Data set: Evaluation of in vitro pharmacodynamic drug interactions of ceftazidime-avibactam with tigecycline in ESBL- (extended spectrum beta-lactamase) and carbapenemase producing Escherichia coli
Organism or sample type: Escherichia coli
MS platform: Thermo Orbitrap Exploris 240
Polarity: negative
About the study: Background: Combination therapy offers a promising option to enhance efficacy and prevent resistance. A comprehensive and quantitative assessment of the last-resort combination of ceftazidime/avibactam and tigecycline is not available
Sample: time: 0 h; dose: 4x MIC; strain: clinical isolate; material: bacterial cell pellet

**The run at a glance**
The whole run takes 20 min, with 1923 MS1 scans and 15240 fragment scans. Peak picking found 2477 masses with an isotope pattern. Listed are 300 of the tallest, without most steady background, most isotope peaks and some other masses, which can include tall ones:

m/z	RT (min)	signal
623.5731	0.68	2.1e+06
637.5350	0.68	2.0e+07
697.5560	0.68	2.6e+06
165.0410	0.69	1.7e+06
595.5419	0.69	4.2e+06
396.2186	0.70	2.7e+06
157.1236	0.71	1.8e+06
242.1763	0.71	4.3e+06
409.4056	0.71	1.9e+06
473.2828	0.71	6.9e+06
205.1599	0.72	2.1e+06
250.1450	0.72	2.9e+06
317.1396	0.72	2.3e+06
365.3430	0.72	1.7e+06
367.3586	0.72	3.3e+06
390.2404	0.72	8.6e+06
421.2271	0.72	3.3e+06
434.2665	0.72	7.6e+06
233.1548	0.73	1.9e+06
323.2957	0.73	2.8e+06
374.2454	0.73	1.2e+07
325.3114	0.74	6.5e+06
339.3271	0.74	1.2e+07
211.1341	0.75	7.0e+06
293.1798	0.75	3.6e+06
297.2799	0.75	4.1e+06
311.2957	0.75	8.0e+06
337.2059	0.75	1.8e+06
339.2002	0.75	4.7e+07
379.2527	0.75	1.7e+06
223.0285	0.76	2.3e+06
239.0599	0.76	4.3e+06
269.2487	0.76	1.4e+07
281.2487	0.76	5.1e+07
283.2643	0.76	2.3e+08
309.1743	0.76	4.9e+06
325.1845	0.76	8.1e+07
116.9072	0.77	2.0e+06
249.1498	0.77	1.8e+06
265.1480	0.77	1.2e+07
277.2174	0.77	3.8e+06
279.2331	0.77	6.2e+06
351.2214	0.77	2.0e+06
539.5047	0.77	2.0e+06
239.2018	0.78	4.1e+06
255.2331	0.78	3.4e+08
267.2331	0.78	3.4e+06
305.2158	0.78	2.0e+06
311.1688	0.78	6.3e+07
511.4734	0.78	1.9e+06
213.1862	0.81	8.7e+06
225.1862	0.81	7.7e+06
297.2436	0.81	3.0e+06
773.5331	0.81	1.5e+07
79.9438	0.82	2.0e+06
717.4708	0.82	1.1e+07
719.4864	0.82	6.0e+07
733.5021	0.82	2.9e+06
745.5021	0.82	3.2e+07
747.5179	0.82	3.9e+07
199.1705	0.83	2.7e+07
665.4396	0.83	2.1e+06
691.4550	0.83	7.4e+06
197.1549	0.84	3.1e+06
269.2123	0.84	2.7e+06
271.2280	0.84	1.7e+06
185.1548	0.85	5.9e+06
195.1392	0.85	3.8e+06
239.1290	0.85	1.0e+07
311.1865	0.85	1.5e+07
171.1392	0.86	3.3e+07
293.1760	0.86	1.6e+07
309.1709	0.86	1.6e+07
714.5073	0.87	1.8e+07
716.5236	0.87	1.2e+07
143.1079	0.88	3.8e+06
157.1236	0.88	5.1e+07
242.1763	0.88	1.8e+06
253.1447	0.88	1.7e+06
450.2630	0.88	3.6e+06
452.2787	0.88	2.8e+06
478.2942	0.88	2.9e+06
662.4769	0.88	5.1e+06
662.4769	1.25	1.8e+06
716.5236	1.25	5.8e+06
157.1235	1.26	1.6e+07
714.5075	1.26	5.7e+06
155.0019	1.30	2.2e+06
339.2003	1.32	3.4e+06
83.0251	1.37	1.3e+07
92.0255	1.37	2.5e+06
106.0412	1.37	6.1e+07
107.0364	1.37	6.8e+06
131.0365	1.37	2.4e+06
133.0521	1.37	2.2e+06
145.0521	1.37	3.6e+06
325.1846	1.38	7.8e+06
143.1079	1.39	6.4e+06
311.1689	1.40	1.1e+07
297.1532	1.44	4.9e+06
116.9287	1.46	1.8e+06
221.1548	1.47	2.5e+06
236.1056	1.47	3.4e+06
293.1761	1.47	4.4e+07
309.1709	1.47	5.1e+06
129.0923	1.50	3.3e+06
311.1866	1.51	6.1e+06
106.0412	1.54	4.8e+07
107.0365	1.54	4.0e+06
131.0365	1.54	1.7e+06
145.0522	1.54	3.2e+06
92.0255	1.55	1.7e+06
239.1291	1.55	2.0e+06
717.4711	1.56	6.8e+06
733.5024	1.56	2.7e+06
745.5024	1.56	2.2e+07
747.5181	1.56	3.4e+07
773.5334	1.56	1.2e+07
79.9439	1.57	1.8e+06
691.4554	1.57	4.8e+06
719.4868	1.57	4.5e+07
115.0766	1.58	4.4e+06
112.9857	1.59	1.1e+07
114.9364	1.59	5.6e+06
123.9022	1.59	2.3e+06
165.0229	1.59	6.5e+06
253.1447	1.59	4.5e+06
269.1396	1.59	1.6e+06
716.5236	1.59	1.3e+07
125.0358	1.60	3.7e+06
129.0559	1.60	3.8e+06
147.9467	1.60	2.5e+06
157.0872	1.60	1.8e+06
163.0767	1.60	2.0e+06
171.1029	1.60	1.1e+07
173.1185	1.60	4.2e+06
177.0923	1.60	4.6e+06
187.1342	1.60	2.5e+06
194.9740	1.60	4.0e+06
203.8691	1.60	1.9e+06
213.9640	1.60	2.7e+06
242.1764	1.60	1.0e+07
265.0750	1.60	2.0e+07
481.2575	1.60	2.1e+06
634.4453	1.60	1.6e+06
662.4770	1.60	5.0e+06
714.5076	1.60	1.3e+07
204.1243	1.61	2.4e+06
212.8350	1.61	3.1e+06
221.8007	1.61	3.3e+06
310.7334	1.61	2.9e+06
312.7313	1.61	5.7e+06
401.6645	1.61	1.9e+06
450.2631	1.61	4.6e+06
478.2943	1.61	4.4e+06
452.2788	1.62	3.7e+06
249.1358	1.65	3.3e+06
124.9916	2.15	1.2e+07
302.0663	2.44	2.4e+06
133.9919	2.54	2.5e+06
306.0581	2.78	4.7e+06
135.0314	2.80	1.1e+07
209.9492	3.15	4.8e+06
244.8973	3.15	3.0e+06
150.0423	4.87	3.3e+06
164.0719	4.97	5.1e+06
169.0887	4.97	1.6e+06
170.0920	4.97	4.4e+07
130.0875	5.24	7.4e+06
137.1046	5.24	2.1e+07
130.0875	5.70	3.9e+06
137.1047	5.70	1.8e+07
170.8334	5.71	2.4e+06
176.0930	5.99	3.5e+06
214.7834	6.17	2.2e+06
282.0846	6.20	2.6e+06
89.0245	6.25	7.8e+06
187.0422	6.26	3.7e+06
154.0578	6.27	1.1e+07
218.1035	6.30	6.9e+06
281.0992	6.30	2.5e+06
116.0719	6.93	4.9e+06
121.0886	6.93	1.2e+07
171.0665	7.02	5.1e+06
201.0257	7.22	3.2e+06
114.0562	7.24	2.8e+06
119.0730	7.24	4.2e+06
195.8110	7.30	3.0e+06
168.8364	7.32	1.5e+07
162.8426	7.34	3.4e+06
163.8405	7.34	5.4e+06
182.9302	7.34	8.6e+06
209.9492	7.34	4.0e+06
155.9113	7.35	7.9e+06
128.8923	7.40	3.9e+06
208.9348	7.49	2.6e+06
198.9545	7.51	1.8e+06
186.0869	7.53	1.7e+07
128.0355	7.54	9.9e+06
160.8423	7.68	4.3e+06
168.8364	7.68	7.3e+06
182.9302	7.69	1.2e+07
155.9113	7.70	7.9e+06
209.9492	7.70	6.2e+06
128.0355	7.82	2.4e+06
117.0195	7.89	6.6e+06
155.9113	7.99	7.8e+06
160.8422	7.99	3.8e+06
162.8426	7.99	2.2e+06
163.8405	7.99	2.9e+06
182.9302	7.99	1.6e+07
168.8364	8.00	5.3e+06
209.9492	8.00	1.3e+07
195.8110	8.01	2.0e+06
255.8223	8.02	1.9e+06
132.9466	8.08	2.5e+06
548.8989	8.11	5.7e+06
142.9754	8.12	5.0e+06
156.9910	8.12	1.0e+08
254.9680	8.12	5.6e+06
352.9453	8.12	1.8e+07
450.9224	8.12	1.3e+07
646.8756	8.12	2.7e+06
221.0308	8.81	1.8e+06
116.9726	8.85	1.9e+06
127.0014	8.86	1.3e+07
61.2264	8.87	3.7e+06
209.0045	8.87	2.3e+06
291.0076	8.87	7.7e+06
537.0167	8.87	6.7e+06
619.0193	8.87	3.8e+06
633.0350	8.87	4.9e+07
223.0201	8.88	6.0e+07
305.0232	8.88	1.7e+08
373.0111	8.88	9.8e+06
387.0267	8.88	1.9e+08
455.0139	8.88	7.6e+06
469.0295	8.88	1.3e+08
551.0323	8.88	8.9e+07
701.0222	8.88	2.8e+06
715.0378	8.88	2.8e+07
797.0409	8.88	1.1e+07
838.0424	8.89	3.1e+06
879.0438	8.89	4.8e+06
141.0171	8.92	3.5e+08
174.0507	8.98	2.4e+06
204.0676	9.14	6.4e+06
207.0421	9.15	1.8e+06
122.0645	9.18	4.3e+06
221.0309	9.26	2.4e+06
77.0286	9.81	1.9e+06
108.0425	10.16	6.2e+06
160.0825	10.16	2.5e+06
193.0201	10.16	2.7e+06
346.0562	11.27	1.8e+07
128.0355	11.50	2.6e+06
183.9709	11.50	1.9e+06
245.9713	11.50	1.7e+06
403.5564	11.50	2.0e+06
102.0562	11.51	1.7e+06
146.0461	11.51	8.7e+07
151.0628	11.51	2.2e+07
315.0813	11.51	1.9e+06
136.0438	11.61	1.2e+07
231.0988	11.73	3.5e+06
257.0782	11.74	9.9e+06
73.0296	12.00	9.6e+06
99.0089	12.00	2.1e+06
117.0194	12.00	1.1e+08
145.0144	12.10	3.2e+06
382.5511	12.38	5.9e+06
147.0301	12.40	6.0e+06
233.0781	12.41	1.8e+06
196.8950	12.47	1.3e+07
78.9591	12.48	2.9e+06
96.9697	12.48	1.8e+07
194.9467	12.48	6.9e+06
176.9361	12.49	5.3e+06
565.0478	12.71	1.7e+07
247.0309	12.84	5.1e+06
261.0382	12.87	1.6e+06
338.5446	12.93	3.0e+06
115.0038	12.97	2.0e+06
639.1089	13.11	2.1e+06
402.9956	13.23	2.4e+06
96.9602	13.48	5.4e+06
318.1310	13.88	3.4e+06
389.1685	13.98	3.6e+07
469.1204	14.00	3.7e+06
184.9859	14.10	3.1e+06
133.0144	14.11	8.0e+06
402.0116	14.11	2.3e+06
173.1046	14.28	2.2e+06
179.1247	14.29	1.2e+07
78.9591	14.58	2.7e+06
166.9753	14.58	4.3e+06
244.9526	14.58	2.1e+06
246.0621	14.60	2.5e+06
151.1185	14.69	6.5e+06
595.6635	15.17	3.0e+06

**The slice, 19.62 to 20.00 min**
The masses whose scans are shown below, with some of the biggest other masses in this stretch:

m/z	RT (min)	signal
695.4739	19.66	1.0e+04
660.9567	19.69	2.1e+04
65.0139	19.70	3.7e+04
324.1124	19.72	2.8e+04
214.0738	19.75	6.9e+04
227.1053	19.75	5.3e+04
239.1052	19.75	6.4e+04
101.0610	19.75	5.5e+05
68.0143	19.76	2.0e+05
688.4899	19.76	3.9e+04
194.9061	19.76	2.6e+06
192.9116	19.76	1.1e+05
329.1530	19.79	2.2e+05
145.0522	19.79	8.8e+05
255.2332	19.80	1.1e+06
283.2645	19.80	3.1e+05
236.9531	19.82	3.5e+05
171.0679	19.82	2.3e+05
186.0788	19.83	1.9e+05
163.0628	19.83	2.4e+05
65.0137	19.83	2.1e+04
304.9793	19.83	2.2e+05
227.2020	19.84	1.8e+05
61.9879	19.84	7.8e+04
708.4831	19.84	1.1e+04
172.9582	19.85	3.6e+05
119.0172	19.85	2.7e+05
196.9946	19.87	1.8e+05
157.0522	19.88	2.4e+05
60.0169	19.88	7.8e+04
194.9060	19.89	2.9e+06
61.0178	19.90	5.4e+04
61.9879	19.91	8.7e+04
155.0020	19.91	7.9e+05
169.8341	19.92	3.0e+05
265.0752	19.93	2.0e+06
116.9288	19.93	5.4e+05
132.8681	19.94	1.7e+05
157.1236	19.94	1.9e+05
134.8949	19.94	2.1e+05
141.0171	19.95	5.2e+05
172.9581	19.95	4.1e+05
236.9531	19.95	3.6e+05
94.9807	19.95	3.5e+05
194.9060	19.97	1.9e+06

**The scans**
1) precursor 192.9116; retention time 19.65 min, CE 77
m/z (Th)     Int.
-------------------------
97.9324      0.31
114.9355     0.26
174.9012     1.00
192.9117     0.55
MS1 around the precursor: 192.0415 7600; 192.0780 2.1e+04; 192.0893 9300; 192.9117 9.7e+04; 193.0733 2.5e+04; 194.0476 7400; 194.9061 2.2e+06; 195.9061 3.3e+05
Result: Reads as inorganic or metal-containing ion. This scan alone may not settle the call.

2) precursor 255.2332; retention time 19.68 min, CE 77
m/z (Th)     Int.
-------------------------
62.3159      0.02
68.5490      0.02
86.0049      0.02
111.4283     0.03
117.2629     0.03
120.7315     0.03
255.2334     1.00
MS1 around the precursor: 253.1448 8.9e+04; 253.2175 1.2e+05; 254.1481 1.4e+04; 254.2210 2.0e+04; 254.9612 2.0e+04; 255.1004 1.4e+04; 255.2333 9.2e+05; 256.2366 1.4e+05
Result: Ion formula C16H31O2-; adduct and structure open. This scan alone may not settle the call.

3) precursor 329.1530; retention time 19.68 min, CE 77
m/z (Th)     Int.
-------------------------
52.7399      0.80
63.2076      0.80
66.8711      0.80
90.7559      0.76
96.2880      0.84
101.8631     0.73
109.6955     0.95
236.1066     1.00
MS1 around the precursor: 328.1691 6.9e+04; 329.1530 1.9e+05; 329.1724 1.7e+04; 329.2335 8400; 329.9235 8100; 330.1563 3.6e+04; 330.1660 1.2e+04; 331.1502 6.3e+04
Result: Ion formula C17H26ClO4-; adduct and structure open. Another ion of the same compound would help confirm this. Much of the strong signal is not assigned to this ion.

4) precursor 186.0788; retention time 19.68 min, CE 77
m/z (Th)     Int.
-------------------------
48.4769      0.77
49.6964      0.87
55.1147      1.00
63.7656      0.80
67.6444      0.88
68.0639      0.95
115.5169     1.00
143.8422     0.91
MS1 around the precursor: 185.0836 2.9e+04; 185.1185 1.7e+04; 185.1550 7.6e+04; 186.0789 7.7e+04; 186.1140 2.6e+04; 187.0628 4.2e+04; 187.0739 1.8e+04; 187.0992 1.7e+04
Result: Ion formula C9H8N5-; adduct and structure open. This scan alone may not settle the call. Much of the strong signal is not assigned to this ion.

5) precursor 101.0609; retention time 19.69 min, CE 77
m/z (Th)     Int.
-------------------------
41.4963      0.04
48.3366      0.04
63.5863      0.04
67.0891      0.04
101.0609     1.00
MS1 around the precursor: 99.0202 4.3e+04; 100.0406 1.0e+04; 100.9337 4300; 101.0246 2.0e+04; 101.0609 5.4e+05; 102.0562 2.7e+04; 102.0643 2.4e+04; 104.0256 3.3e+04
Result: Tentative composition C5H9O2-. This scan alone may not settle the call.

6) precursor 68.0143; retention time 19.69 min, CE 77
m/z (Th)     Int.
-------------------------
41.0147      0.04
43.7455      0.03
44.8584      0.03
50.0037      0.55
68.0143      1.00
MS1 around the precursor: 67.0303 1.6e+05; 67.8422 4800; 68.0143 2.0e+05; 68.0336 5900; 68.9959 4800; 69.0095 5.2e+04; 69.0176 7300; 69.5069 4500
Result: Likely formula C3H3NO ([M-H]-, ion C3H2NO-).

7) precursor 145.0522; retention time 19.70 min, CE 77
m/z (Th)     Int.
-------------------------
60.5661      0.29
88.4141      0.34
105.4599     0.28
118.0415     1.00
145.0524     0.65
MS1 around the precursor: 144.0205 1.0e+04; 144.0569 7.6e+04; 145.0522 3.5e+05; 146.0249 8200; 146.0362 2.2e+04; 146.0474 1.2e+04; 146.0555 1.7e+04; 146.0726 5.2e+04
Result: Likely formula C7H6N4 ([M-H]-, ion C7H5N4-). This scan alone may not settle the call.

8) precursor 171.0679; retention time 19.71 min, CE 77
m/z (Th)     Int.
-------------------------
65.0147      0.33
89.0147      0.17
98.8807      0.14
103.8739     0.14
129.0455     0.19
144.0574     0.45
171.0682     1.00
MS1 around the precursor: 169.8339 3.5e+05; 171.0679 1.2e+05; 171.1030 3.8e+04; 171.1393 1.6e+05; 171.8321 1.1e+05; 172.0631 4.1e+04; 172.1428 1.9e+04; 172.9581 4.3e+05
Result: Likely formula C9H8N4 ([M-H]-, ion C9H7N4-). This scan alone may not settle the call. The spectrum may be mixed.

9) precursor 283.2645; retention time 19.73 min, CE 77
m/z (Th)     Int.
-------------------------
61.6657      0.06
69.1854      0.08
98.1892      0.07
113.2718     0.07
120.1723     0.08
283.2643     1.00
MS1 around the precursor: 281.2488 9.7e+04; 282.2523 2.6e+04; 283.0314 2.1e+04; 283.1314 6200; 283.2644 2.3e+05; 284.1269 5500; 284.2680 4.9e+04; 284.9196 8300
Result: Ion formula C18H35O2-; adduct and structure open. This scan alone may not settle the call.

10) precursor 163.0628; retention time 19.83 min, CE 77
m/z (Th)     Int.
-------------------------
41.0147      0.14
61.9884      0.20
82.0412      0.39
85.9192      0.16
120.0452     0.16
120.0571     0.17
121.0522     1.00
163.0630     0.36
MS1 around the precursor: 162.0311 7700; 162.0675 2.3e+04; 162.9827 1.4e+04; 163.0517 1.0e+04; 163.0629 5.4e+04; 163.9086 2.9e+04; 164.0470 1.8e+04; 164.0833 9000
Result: Tentative composition C7H7N4O-.

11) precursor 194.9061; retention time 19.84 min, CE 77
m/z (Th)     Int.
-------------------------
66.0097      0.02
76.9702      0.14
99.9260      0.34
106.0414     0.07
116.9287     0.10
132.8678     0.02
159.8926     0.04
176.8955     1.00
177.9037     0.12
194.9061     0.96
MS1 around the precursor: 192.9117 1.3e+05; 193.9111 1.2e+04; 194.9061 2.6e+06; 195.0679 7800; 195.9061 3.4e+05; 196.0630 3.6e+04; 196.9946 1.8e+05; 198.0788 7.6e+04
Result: Reads as inorganic or metal-containing ion.

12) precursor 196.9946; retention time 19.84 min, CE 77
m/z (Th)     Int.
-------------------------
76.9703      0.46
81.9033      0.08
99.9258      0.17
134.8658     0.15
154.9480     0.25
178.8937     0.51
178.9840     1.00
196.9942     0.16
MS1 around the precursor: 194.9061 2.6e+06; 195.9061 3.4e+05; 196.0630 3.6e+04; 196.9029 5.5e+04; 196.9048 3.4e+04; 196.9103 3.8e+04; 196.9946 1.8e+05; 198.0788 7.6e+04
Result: Reads as inorganic or metal-containing ion. The spectrum may be mixed.

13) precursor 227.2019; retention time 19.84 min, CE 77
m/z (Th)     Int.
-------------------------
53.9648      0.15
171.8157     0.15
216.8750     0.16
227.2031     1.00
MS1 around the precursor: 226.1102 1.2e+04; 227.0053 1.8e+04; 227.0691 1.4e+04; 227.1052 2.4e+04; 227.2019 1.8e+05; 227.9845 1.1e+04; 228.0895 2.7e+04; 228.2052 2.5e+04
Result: Ion formula C14H27O2-; adduct and structure open.

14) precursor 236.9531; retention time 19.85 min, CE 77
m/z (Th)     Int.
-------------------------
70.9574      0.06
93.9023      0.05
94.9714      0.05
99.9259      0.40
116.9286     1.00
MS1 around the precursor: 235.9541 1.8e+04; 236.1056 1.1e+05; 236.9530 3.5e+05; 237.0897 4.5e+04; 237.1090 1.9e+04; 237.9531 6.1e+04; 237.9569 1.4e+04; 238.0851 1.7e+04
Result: Reads as inorganic or metal-containing ion.

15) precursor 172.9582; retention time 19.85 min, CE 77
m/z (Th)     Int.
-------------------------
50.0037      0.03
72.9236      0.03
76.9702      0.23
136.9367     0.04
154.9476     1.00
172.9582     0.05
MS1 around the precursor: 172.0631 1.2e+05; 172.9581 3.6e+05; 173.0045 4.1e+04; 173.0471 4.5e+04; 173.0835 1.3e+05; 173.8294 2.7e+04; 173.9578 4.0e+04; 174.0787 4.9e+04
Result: Reads as inorganic or metal-containing ion. This scan alone may not settle the call.

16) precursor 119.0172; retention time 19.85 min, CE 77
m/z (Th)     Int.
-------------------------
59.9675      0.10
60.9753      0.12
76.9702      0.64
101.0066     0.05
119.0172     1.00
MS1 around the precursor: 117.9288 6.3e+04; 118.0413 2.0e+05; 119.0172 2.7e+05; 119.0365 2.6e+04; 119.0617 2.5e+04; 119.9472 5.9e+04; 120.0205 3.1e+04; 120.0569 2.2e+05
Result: Assigned product ions: 101.0066 C4H5OS-, 76.9702 CHO2S-, 60.9753 CHOS-. Tentative composition C4H7O2S-.

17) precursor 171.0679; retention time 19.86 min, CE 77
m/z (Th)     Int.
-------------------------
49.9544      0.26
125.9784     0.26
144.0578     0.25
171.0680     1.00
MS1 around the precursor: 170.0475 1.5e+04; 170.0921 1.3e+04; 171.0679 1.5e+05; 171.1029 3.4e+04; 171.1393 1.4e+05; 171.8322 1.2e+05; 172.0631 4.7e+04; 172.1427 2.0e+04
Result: Ion formula C9H7N4-; adduct and structure open. This scan alone may not settle the call. The spectrum may be mixed.

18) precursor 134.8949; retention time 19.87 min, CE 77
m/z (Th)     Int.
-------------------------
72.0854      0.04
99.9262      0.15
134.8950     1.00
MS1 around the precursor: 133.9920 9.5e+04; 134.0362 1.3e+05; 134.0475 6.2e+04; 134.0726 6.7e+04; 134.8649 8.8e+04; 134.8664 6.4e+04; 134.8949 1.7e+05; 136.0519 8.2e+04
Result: Reads as inorganic or metal-containing ion. This scan alone may not settle the call. The spectrum may be mixed.

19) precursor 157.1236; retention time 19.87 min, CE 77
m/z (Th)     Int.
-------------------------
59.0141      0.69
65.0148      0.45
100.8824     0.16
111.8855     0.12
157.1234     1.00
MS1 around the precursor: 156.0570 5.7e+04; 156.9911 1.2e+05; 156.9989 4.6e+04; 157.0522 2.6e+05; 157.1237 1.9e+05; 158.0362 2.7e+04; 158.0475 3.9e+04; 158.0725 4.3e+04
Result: Likely formula C9H18O2 ([M-H]-, ion C9H17O2-). The spectrum may be mixed.

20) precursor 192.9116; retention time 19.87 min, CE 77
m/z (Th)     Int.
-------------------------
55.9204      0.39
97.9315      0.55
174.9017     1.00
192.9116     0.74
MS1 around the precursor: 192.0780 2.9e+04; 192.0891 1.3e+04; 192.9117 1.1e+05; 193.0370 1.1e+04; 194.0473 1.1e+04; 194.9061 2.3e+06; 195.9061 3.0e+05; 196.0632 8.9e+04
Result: Reads as inorganic or metal-containing ion. This scan alone may not settle the call.

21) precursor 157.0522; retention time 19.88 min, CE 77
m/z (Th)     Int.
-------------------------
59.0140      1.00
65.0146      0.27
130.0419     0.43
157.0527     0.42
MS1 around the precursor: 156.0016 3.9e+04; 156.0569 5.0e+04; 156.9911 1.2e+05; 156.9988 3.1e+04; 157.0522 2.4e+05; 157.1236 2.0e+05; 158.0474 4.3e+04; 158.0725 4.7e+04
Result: Assigned product ions: 130.0419 C7H4N3-, 65.0146 C3HN2-. Likely formula C8H6N4 ([M-H]-, ion C8H5N4-). The spectrum may be mixed.

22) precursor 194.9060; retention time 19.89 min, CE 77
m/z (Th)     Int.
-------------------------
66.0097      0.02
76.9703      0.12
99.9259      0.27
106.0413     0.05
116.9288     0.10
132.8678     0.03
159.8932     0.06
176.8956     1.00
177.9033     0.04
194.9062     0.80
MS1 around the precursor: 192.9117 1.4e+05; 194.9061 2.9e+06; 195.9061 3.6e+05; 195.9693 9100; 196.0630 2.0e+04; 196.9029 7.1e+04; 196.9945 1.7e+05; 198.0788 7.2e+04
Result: Reads as inorganic or metal-containing ion.

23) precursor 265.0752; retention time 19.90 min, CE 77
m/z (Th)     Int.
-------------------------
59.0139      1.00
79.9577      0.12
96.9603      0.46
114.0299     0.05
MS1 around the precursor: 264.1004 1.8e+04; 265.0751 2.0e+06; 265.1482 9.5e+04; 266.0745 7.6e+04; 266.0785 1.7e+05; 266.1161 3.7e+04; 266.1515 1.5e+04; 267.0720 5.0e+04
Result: Tentative composition C10H17O6S-. This scan alone may not settle the call.

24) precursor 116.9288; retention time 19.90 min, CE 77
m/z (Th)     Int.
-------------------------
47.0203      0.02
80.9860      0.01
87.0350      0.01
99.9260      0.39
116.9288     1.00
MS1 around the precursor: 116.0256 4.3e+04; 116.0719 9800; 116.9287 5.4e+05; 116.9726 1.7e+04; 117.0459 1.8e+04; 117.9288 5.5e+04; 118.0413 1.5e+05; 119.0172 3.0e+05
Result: Reads as inorganic or metal-containing ion.

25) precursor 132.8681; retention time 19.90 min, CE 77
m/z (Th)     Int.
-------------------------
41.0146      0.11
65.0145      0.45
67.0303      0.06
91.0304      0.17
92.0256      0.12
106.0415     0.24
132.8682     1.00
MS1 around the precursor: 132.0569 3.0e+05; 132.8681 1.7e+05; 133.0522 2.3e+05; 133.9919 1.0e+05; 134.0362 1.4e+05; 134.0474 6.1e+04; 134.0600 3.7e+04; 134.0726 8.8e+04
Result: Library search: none. No confident formula. The spectrum may be mixed.

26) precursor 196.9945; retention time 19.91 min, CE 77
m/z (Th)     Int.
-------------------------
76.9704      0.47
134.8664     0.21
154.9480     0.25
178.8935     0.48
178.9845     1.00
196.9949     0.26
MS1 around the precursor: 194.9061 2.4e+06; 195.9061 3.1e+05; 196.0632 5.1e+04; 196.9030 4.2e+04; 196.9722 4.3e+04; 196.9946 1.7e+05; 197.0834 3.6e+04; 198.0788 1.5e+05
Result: Reads as inorganic or metal-containing ion. The spectrum may be mixed.

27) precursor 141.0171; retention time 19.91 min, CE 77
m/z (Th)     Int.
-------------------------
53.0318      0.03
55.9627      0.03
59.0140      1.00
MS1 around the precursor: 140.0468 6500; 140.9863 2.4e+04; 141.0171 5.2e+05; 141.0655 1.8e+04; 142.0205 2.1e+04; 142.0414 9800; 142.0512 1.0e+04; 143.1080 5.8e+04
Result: Tentative composition C4H6NaO4-. Another ion of the same compound would help confirm this.

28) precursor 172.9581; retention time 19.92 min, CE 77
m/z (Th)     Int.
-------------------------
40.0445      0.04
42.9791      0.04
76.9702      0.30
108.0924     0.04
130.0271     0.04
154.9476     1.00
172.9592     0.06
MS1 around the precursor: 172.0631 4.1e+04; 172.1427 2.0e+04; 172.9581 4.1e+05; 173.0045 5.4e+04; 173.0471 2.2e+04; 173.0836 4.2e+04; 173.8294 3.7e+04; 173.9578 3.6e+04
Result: Reads as inorganic or metal-containing ion.

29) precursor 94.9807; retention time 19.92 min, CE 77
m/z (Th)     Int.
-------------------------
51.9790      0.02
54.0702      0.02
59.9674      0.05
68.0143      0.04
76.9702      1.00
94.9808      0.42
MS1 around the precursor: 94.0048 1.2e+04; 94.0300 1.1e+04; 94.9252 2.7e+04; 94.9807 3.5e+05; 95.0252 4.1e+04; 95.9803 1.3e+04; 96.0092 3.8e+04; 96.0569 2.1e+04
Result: Ion formula CH3O3S-; adduct and structure open. This scan alone may not settle the call.
Structure candidates for CH4O3S [M-H]-, most likely first: Methanesulfonic acid, CS(=O)(=O)O, p=20%; C=S(=O)(O)O, p=3%; none of these, p=77%

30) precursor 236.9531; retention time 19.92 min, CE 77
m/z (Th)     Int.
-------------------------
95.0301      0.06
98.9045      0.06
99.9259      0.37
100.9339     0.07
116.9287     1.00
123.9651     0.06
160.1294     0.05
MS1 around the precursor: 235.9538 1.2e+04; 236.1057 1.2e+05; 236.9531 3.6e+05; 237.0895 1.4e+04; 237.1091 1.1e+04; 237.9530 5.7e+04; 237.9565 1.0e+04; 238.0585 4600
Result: Reads as inorganic or metal-containing ion. This scan alone may not settle the call.

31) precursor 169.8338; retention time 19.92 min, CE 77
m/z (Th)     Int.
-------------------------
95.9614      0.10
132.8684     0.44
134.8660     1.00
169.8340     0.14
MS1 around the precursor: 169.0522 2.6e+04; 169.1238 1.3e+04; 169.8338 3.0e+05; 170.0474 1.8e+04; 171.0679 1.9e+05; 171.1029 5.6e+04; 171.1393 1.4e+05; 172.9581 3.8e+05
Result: Reads as inorganic or metal-containing ion. This scan alone may not settle the call.

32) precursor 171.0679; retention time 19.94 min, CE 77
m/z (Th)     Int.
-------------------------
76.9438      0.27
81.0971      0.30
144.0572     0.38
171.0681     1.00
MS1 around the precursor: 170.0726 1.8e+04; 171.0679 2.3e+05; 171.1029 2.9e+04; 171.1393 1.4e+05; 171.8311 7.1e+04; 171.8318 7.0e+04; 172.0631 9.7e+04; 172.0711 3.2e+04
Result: Ion formula C9H7N4-; adduct and structure open. This scan alone may not settle the call.

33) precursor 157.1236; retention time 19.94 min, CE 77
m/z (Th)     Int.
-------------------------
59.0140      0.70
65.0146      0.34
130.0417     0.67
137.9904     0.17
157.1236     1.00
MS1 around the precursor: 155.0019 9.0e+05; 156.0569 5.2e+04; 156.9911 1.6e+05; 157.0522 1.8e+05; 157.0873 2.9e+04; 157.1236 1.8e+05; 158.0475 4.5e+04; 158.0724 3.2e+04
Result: Likely formula C9H18O2 ([M-H]-, ion C9H17O2-). The spectrum may be mixed.

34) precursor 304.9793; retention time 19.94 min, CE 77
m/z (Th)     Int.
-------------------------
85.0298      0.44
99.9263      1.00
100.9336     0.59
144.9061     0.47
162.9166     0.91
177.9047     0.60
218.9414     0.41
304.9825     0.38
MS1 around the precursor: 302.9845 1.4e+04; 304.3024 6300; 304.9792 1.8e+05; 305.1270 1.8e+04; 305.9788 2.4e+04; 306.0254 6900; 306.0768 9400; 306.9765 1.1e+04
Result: Reads as inorganic or metal-containing ion.

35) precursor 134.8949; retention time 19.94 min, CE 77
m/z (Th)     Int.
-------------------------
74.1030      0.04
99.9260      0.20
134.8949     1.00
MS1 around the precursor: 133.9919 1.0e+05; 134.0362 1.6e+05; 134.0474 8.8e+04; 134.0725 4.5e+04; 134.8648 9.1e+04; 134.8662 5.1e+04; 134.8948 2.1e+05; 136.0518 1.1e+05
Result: Reads as inorganic or metal-containing ion. This scan alone may not settle the call. The spectrum may be mixed.

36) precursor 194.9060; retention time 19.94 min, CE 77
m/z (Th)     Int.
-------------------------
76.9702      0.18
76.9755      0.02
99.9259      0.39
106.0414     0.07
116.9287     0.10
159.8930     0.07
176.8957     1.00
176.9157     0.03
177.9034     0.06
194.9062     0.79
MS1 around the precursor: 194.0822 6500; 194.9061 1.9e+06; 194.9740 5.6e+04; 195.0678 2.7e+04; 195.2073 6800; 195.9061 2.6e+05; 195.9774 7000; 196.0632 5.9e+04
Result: Reads as inorganic or metal-containing ion.

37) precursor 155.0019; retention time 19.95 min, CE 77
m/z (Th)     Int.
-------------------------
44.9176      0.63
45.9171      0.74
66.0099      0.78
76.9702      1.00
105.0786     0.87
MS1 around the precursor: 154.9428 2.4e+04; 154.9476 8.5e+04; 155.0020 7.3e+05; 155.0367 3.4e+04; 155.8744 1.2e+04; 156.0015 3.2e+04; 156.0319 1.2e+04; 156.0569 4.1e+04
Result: Tentative composition C3H7O5S-. This scan alone may not settle the call.

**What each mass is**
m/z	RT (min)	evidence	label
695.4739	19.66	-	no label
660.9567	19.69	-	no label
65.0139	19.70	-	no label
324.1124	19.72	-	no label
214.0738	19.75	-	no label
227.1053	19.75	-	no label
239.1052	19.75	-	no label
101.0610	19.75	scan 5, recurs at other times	tentatively C5H9O2- (perhaps background, or a peak's tail)
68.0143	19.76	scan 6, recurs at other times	probably C3H3NO [M-H]- (perhaps background, or a peak's tail)
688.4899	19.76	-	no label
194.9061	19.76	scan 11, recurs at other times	probably an inorganic or metal-containing ion (perhaps background, or a peak's tail)
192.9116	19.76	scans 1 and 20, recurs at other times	probably an inorganic or metal-containing ion (perhaps background, or a peak's tail)
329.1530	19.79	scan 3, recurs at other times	probably C17H26ClO4- (the spectrum may be mixed) (perhaps background, or a peak's tail)
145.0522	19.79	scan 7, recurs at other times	probably C7H6N4 [M-H]- (perhaps background, or a peak's tail)
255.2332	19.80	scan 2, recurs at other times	probably C16H31O2- (perhaps background, or a peak's tail)
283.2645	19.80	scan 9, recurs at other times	probably C18H35O2- (perhaps background, or a peak's tail)
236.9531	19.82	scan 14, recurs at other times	probably an inorganic or metal-containing ion (perhaps background, or a peak's tail)
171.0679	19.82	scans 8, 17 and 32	probably C9H8N4 [M-H]- (the spectrum may be mixed)
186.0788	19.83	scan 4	probably C9H8N5- (the spectrum may be mixed)
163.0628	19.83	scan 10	tentatively C7H7N4O-
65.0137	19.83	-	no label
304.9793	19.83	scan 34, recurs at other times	probably an inorganic or metal-containing ion (perhaps background, or a peak's tail)
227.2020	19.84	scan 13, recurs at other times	probably C14H27O2- (perhaps background, or a peak's tail)
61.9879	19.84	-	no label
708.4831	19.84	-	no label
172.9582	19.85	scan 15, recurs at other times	probably an inorganic or metal-containing ion (perhaps background, or a peak's tail)
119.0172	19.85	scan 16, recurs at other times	tentatively C4H7O2S- (perhaps background, or a peak's tail)
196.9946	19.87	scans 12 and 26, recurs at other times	probably an inorganic or metal-containing ion (perhaps background, or a peak's tail)
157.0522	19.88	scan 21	probably C8H6N4 [M-H]- (the spectrum may be mixed)
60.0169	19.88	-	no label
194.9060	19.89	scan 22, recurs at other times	probably an inorganic or metal-containing ion (perhaps background, or a peak's tail)
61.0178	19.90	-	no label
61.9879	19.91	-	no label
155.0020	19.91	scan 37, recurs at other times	tentatively C3H7O5S- (perhaps background, or a peak's tail)
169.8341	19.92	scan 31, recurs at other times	probably an inorganic or metal-containing ion (perhaps background, or a peak's tail)
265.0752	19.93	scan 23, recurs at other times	tentatively C10H17O6S- (perhaps background, or a peak's tail)
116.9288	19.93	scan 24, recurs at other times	probably an inorganic or metal-containing ion (perhaps background, or a peak's tail)
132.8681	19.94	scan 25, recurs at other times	no label (perhaps background, or a peak's tail)
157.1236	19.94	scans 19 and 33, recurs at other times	probably C9H18O2 [M-H]- (the spectrum may be mixed) (perhaps background, or a peak's tail)
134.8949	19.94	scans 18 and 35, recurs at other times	probably an inorganic or metal-containing ion (perhaps background, or a peak's tail)
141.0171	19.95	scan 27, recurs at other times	tentatively C4H6NaO4- (perhaps background, or a peak's tail)
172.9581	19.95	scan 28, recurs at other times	probably an inorganic or metal-containing ion (perhaps background, or a peak's tail)
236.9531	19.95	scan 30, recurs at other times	probably an inorganic or metal-containing ion (perhaps background, or a peak's tail)
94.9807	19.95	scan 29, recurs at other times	probably CH3O3S- (perhaps background, or a peak's tail)
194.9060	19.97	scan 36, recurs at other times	probably an inorganic or metal-containing ion (perhaps background, or a peak's tail)